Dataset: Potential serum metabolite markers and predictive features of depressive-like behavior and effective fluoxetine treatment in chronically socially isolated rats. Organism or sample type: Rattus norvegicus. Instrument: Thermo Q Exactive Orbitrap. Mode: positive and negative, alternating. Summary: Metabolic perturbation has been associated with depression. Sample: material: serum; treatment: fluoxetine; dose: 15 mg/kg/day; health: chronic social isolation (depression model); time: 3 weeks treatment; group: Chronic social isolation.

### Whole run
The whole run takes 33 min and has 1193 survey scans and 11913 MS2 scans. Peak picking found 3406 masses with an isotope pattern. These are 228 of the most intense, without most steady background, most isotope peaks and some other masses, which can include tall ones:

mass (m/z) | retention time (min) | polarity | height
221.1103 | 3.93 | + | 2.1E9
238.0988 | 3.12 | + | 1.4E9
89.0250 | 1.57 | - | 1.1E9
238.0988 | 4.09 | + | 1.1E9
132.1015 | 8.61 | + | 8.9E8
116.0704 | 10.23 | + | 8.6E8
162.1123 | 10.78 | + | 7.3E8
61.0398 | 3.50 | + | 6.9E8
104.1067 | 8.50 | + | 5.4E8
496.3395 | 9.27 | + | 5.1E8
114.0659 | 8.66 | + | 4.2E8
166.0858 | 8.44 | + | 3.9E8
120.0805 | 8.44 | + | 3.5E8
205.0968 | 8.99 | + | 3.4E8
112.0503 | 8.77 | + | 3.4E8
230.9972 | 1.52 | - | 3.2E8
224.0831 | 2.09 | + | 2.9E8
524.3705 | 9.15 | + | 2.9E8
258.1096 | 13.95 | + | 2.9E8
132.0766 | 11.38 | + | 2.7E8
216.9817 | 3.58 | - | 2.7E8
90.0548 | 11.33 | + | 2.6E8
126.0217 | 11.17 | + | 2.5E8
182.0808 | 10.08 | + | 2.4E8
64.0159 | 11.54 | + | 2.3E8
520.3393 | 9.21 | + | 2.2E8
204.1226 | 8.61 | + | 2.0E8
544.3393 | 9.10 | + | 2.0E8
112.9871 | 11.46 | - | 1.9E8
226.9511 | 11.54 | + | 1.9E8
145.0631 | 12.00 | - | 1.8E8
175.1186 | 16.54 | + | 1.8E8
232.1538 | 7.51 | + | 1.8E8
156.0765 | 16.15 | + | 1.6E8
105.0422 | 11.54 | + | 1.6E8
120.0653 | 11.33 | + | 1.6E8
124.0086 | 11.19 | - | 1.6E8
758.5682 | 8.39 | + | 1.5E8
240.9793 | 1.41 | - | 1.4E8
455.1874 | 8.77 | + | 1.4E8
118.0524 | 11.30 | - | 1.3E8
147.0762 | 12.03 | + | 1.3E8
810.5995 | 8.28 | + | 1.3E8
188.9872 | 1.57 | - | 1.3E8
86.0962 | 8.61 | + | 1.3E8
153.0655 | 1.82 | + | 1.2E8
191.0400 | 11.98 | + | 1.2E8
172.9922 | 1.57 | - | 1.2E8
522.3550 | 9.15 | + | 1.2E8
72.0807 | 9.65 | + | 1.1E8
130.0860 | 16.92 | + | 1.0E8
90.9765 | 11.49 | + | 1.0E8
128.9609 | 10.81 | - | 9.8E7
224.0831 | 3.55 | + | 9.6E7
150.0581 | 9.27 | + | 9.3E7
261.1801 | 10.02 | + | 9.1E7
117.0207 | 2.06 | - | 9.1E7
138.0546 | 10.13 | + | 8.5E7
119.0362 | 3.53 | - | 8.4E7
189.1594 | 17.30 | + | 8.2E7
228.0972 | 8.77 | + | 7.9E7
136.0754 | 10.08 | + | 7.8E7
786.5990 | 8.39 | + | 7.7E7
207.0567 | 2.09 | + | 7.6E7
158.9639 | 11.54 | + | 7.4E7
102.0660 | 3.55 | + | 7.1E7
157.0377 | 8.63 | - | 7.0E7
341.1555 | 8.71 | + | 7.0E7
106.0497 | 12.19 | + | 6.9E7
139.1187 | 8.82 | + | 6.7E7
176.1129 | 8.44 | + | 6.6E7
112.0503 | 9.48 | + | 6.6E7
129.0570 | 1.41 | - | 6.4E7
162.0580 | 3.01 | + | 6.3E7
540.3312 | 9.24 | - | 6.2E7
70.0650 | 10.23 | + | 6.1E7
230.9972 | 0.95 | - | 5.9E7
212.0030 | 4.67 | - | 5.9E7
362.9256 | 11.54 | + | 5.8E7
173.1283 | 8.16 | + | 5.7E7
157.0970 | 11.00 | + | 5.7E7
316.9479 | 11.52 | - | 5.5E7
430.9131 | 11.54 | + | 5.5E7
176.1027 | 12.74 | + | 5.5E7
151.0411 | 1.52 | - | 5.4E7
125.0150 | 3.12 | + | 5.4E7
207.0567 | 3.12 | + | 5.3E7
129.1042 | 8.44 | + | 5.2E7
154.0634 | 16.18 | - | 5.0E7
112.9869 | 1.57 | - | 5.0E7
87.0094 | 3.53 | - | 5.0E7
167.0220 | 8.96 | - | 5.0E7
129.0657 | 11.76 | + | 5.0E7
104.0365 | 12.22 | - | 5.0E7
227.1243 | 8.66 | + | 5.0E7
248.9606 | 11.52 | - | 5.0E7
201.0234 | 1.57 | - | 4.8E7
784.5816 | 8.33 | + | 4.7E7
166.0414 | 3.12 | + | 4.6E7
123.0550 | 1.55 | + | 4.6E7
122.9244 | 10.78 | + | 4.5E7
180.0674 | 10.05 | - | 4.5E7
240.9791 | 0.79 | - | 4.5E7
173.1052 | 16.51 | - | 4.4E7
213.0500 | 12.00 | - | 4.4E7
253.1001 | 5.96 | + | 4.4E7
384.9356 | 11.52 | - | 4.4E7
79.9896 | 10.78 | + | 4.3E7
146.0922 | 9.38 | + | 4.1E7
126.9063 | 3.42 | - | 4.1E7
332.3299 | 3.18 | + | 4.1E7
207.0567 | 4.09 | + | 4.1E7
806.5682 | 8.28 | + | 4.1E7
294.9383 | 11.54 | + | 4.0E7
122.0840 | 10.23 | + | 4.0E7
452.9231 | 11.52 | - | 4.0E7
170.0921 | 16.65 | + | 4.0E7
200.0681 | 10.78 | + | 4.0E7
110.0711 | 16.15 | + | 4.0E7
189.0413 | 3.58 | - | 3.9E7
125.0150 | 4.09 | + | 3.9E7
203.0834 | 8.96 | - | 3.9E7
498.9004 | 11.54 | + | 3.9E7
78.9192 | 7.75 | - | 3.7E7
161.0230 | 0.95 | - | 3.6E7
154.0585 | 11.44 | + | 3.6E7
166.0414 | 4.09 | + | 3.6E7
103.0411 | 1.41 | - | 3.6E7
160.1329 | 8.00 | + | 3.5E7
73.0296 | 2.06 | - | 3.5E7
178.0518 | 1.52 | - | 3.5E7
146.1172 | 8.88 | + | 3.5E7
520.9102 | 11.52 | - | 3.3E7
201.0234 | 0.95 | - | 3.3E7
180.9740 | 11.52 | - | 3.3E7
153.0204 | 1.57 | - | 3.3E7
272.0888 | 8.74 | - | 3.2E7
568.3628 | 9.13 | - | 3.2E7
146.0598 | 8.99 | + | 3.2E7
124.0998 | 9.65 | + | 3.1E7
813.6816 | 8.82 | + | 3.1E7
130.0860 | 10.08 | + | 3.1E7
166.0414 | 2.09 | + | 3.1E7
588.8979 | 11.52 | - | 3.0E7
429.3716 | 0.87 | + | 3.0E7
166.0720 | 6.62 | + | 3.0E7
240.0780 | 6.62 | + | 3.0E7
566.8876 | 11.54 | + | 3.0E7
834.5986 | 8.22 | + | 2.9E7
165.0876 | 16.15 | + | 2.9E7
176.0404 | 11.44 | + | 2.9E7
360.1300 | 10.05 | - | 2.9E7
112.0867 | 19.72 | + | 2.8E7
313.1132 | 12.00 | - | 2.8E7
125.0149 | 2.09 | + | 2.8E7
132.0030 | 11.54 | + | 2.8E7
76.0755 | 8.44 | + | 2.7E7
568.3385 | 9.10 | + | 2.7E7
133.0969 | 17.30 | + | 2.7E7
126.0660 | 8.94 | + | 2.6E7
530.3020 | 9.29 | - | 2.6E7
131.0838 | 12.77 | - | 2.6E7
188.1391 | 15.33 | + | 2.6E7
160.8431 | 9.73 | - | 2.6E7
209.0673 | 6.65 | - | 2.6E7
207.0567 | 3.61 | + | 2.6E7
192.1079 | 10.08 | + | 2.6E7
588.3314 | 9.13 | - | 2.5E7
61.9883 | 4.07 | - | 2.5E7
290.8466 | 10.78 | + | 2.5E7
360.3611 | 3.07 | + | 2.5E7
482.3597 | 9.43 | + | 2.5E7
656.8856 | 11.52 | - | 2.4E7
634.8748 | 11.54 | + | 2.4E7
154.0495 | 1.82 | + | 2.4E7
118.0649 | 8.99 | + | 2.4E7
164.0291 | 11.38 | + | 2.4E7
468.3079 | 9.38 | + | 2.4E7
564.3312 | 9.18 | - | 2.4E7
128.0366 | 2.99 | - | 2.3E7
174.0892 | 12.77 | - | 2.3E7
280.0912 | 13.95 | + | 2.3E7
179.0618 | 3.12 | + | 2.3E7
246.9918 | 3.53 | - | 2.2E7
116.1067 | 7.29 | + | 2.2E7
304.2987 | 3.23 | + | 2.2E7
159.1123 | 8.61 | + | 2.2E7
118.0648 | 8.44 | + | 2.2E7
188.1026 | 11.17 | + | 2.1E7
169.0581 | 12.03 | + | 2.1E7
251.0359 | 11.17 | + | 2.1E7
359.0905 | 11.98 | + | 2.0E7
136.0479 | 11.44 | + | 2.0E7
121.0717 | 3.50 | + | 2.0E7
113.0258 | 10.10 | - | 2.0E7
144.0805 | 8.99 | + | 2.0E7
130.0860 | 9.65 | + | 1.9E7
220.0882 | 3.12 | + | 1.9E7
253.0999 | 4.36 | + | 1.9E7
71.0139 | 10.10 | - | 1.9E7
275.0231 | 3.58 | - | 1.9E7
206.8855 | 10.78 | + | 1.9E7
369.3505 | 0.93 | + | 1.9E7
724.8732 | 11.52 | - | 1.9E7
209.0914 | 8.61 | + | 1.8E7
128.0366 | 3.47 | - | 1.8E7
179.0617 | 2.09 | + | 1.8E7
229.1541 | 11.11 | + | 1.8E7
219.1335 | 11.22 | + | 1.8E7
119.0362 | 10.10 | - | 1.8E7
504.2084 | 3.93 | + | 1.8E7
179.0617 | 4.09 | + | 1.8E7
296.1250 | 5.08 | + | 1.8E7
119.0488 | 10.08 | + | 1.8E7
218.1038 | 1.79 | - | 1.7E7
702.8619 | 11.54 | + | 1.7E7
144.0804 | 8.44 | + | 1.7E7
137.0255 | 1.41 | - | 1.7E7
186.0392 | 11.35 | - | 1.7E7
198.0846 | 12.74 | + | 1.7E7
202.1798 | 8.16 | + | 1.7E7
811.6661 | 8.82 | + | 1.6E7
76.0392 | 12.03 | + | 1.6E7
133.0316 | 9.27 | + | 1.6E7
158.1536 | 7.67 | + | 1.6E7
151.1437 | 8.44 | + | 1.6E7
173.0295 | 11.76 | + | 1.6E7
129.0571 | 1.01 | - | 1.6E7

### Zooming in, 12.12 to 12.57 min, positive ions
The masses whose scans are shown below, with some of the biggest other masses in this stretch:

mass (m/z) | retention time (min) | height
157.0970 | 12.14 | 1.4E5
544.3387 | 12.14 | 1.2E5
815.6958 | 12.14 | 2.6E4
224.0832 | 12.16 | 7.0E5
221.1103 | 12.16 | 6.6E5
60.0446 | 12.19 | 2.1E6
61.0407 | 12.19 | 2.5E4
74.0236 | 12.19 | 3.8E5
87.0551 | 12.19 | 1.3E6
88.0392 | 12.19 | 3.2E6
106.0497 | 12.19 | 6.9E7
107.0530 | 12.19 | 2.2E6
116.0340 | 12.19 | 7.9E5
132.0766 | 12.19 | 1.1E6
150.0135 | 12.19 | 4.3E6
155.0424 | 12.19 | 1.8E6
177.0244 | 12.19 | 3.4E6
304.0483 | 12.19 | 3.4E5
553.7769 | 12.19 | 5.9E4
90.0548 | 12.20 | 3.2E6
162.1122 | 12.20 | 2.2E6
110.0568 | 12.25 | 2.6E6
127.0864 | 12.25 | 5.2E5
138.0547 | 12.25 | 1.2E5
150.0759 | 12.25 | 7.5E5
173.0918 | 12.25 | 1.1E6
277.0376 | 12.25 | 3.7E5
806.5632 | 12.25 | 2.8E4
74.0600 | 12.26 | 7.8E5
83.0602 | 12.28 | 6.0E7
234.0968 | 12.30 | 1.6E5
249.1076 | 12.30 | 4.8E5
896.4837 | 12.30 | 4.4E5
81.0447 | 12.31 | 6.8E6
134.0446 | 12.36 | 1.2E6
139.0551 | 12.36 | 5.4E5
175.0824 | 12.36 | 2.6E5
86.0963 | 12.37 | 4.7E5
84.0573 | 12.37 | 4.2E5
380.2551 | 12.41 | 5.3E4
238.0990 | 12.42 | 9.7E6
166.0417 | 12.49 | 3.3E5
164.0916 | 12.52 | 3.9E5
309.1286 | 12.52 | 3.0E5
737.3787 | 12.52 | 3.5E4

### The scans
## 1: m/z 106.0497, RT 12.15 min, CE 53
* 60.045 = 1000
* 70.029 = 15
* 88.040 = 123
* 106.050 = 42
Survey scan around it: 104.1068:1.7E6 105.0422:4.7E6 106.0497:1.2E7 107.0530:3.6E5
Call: Best structure, with high confidence: SERINE, NC(CO)C(=O)O (C3H7NO3, [M+H]+). Likely class: Carboxylic acids and derivatives.
Candidates for C3H7NO3 [M+H]+, with the chance of each: SERINE, NC(CO)C(=O)O (92%); something else (8%)
Peak assignments: 60.045: C2H6NO+ (loss of CH2O2); 88.040: C3H6NO2+ (loss of H2O); 106.050: precursor

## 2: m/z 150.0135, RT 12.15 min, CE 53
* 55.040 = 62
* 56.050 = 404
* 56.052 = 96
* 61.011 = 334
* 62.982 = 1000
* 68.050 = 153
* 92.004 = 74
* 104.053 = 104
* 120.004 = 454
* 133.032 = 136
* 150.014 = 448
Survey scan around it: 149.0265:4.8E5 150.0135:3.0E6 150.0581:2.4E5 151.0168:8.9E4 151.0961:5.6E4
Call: Elutes with scan 1, and together they fit one molecule, C3H7NO3, as [M+H]+ there and [M+2Na-H]+ here. Without that clue: Mass differences fit CH2O to 120.004.

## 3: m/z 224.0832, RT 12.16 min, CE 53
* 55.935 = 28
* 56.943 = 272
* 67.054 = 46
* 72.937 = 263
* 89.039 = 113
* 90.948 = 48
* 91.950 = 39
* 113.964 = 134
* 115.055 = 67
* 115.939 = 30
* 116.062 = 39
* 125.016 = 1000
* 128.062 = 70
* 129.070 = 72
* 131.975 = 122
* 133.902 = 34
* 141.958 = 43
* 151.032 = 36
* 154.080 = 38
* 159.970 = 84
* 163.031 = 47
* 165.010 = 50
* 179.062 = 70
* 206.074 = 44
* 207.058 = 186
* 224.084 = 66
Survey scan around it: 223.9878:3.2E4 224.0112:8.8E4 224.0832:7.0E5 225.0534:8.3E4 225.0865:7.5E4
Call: The ion is C12H15ClNO+. Likely class: Benzene and substituted derivatives.
Peak assignments: 67.054: C5H7+ (loss of C7H8ClNO); 89.039: C7H5+ (loss of C5H10ClNO); 115.055: C9H7+ (loss of C3H8ClNO); 125.016: C7H6Cl+ (loss of C5H9NO); 129.070: C10H9+ (loss of C2H6ClNO); 163.031: C10H8Cl+ (loss of C2H7NO); 165.010: C9H6ClO+ (loss of C3H9N); 179.062: C11H12Cl+ (loss of CH3NO); 206.074: C12H13ClN+ (loss of H2O); 207.058: C12H12ClO+ (loss of NH3); 224.084: precursor

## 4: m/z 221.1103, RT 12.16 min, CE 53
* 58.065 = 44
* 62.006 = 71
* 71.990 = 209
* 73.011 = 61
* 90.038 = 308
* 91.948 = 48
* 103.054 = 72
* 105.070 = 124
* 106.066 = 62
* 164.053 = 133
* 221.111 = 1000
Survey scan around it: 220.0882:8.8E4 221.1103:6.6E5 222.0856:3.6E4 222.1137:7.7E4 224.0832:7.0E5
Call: [M+H]+ of C12H16N2S. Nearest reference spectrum Xylazine, Cc1cccc(C)c1NC1=NCCCS1; the fit is partial, so an isomer is as likely. Compound class: Benzenoids > Benzene and substituted derivatives.
Peak assignments: 58.065: C3H8N+ (loss of C9H9NS); 62.006: CH4NS+ (loss of C11H13N); 71.990: C2H2NS+ (loss of C10H15N); 73.011: C3H5S+ (loss of C9H12N2); 90.038: C3H8NS+ (loss of C9H9N); 103.054: C8H7+ (loss of C4H10N2S); 105.070: C8H9+ (loss of C4H8N2S); 106.066: C7H8N+ (loss of C5H9NS); 164.053: C9H10NS+ (loss of C3H7N); 221.111: precursor

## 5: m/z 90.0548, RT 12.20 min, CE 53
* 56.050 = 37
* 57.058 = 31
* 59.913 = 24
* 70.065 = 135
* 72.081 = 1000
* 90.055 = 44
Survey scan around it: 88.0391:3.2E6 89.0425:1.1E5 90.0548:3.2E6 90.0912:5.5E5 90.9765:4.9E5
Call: The ion is C3H8NO2+. A better scan would help confirm this. Much of the strong signal is not assigned to this ion.

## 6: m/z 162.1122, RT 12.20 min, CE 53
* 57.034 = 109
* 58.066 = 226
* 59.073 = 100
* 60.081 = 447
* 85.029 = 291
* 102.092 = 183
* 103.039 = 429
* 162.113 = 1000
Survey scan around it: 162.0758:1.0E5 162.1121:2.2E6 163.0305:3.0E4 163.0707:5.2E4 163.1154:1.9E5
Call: The ion is C7H16NO3+. Likely class: Organonitrogen compounds.
Peak assignments: 57.034: C3H5O+ (loss of C4H11NO2); 58.066: C3H8N+ (loss of C4H8O3); 60.081: C3H10N+ (loss of C4H6O3); 85.029: C4H5O2+; 102.092: C5H12NO+ (loss of C2H4O2); 103.039: C4H7O3+ (loss of C3H9N); 162.113: precursor

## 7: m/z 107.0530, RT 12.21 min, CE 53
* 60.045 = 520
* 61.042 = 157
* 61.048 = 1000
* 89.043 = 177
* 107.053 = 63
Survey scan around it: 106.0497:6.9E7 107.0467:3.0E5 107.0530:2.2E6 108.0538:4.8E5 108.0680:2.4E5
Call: The ion is C3H8NO3+. What was isolated is the M+1 isotope of that ion.

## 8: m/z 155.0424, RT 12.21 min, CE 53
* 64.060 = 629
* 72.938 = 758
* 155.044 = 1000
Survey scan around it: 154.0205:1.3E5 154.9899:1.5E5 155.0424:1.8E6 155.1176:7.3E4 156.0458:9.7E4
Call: Tentative composition C4H8N2NaO3+. A better scan would help confirm this.

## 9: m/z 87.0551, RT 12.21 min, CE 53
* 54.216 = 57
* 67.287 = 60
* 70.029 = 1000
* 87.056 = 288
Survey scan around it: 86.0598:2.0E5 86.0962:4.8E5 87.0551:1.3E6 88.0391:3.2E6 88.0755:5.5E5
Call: Likely formula C3H6N2O ([M+H]+, ion C3H7N2O+). A better scan would help confirm this.
Candidates for C3H6N2O [M+H]+, with the chance of each: 2-Imidazolidinone, O=C1NCCN1 (29%); 2-aminoprop-2-enamide, C=C(N)C(N)=O (3%); something else (68%)
Peak assignments: 70.029: C3H4NO+ (loss of NH3); 87.056: precursor

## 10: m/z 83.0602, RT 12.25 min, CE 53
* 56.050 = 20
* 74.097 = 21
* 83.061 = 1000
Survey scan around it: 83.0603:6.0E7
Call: Likely formula C4H6N2 ([M+H]+, ion C4H7N2+).

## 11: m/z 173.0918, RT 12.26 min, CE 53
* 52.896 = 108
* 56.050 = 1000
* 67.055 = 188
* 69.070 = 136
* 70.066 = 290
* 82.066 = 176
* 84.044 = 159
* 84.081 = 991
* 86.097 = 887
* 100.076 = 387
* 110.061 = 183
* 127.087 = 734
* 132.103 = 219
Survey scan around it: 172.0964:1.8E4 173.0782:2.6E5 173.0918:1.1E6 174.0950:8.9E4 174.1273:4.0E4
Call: The ion is C7H13N2O3+. Likely class: Carboxylic acids and derivatives.
Peak assignments: 56.050: C3H6N+ (loss of C4H7NO3); 67.055: C5H7+ (loss of C2H6N2O3); 69.070: C5H9+ (loss of C2H4N2O3); 70.066: C4H8N+ (loss of C3H5NO3); 82.066: C5H8N+ (loss of C2H5NO3); 84.044: C4H6NO+ (loss of C3H7NO2); 84.081: C5H10N+ (loss of C2H3NO3); 86.097: C5H12N+ (loss of C2HNO3); 100.076: C5H10NO+ (loss of C2H3NO2); 110.061: C6H8NO+ (loss of CH5NO2); 127.087: C6H11N2O+ (loss of CH2O2)

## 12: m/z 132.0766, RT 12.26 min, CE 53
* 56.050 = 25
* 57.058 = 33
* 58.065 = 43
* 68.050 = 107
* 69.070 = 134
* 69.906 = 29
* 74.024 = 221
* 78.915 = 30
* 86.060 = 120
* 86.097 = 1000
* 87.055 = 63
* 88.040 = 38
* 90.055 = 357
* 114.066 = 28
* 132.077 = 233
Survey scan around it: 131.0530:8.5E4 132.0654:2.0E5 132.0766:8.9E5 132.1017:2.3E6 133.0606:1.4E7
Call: The ion is C4H10N3O2+. Much of the strong signal is not assigned to this ion. The spectrum may be mixed.

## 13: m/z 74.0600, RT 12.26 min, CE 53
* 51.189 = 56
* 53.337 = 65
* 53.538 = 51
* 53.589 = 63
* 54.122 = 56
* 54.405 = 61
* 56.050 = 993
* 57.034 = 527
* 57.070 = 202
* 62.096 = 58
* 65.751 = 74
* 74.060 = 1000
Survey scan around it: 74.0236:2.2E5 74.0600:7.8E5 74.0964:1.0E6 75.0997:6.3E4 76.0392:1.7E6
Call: [M+H]+ of C3H7NO; best candidate, uncertain: Aminoacetone, CC(=O)CN. The spectrum may be mixed.
Candidates for C3H7NO [M+H]+, with the chance of each: Aminoacetone, CC(=O)CN (52%); something else (48%)
Peak assignments: 56.050: C3H6N+ (loss of H2O); 57.034: C3H5O+ (loss of NH3); 74.060: precursor

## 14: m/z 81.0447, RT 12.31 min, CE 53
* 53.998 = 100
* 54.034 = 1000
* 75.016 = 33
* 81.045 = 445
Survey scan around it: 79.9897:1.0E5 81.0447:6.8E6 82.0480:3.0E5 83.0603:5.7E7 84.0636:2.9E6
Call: The ion is C4H5N2+.
Candidates for C4H4N2 [M+H]+, with the chance of each: Pyrimidine, c1cncnc1 (14%); Pyrazine, c1cnccn1 (8%); something else (78%)
Peak assignments: 54.034: C3H4N+ (loss of HCN); 81.045: precursor

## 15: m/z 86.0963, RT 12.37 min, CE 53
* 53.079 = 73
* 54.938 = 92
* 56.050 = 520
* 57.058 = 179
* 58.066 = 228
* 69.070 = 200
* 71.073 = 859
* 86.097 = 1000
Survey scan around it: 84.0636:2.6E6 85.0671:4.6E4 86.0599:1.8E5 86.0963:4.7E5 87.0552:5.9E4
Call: The ion is C5H12N+.
Peak assignments: 56.050: C3H6N+ (loss of C2H6); 58.066: C3H8N+ (loss of C2H4); 69.070: C5H9+ (loss of NH3); 86.097: precursor

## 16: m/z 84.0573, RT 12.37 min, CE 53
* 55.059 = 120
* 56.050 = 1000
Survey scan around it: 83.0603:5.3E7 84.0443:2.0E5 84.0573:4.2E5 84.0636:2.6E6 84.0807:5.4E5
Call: Likely formula C3H5N3 ([M+H]+, ion C3H6N3+). The spectrum may be mixed.

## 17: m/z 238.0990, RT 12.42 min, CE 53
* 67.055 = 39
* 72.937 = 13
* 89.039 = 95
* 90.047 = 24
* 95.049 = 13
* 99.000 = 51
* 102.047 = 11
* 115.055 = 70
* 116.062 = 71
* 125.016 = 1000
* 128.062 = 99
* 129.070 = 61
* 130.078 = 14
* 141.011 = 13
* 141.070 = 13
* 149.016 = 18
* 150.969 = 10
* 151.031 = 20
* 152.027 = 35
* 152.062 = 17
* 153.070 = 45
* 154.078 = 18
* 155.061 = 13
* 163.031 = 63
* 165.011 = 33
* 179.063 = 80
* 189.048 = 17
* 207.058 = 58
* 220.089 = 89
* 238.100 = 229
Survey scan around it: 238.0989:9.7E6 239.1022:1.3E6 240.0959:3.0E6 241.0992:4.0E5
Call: Level 2: Ketamine | C13H16ClNO | [M+H]+ | CNC1(c2ccccc2Cl)CCCCC1=O. Class: Benzenoids > Benzene and substituted derivatives.
Peak assignments: 67.055: C5H7+ (loss of C8H10ClNO); 89.039: C7H5+ (loss of C6H12ClNO); 99.000: C5H4Cl+ (loss of C8H13NO); 115.055: C9H7+ (loss of C4H10ClNO); 125.016: C7H6Cl+ chlorobenzyl; 129.070: C10H9+ (loss of C3H8ClNO); 141.011: C7H6ClO+ (loss of C6H11N); 141.070: C11H9+; 149.016: C9H6Cl+ (loss of C4H11NO); 151.031: C9H8Cl+ (loss of C4H9NO); 152.027: C8H7ClN+ (loss of C5H10O); 163.031: C10H8Cl+ (loss of C3H9NO); 165.011: C9H6ClO+ (loss of C4H11N); 238.100: precursor

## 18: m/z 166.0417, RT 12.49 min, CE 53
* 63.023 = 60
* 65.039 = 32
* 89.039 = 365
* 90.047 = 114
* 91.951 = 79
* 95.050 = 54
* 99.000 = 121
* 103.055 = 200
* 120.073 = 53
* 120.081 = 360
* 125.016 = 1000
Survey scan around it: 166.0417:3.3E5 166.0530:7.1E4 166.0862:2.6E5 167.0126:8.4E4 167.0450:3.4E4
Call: The ion is C9H9ClN+. Likely class: Benzene and substituted derivatives.
Peak assignments: 63.023: C5H3+ (loss of C4H6ClN); 89.039: C7H5+ (loss of C2H4ClN); 90.047: C7H6+•; 99.000: C5H4Cl+ (loss of C4H5N); 103.055: C8H7+ (loss of CH2ClN); 125.016: C7H6Cl+ (loss of C2H3N)

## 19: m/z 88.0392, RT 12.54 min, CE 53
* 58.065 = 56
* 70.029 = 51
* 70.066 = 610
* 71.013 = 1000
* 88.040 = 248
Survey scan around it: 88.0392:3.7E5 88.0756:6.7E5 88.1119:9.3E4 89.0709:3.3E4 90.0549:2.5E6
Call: This mass peaks at the same time as that of scan 1, which has this ion among its fragments, so it may be a piece broken off in the ion source. Going by this scan only: The ion is C3H6NO2+.
Peak assignments: 70.029: C3H4NO+ (loss of H2O); 71.013: C3H3O2+ (loss of NH3); 88.040: precursor

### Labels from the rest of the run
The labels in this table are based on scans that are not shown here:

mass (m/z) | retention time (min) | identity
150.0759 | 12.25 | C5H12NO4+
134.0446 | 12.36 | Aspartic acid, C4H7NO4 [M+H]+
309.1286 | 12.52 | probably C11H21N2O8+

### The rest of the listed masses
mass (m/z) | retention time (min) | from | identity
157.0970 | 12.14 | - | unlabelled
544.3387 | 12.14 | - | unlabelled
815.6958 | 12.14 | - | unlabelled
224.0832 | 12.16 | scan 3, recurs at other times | C12H15ClNO+ (perhaps background, or a peak's tail)
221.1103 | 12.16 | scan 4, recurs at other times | tentatively Xylazine or an isomer, C12H16N2S [M+H]+ (perhaps background, or a peak's tail)
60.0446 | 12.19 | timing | probably an in-source fragment of the molecule that gives 106.0497 (SERINE)
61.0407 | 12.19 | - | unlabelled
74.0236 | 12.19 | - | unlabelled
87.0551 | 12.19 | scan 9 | probably C3H6N2O [M+H]+
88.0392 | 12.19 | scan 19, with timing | C3H6NO2+, probably an in-source fragment of the molecule that gives 106.0497 (SERINE)
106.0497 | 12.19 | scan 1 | SERINE, C3H7NO3 [M+H]+
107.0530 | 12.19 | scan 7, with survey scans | probably an isotope peak of 106.0497
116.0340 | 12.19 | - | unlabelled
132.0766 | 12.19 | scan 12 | probably C4H10N3O2+ (the spectrum may be mixed)
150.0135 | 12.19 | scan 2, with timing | probably [M+2Na-H]+ of the molecule that gives 106.0497 (SERINE)
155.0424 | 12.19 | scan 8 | tentatively C4H8N2NaO3+
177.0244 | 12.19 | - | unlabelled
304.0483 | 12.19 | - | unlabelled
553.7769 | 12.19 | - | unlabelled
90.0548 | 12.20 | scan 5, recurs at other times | probably C3H8NO2+ (the spectrum may be mixed) (perhaps background, or a peak's tail)
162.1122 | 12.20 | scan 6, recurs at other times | C7H16NO3+ (perhaps background, or a peak's tail)
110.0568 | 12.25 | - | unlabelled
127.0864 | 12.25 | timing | probably an in-source fragment of the molecule that gives 173.0918 (C7H13N2O3+)
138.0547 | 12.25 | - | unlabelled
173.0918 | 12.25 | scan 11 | C7H13N2O3+
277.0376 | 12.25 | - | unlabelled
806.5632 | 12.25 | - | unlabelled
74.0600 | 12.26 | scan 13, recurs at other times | tentatively Aminoacetone, C3H7NO [M+H]+ (the spectrum may be mixed) (perhaps background, or a peak's tail)
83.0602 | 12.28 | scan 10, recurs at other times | probably C4H6N2 [M+H]+ (perhaps background, or a peak's tail)
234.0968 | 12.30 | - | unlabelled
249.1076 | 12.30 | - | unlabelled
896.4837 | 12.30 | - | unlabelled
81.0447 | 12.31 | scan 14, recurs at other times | C4H5N2+ (perhaps background, or a peak's tail)
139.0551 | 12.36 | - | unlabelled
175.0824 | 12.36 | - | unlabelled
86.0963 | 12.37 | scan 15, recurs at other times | C5H12N+ (perhaps background, or a peak's tail)
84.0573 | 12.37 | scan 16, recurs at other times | probably C3H5N3 [M+H]+ (the spectrum may be mixed) (perhaps background, or a peak's tail)
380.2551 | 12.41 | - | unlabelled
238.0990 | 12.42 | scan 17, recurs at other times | putatively Ketamine, C13H16ClNO [M+H]+ (perhaps background, or a peak's tail)
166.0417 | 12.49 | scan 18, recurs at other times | C9H9ClN+ (perhaps background, or a peak's tail)
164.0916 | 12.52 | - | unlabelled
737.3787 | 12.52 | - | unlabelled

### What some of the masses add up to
- At 12.19 min, 4 masses probably come from one molecule, SERINE (C3H7NO3): 106.0497 [M+H]+, 150.0135 [M+2Na-H]+, 60.0446 fragment and 88.0392 fragment.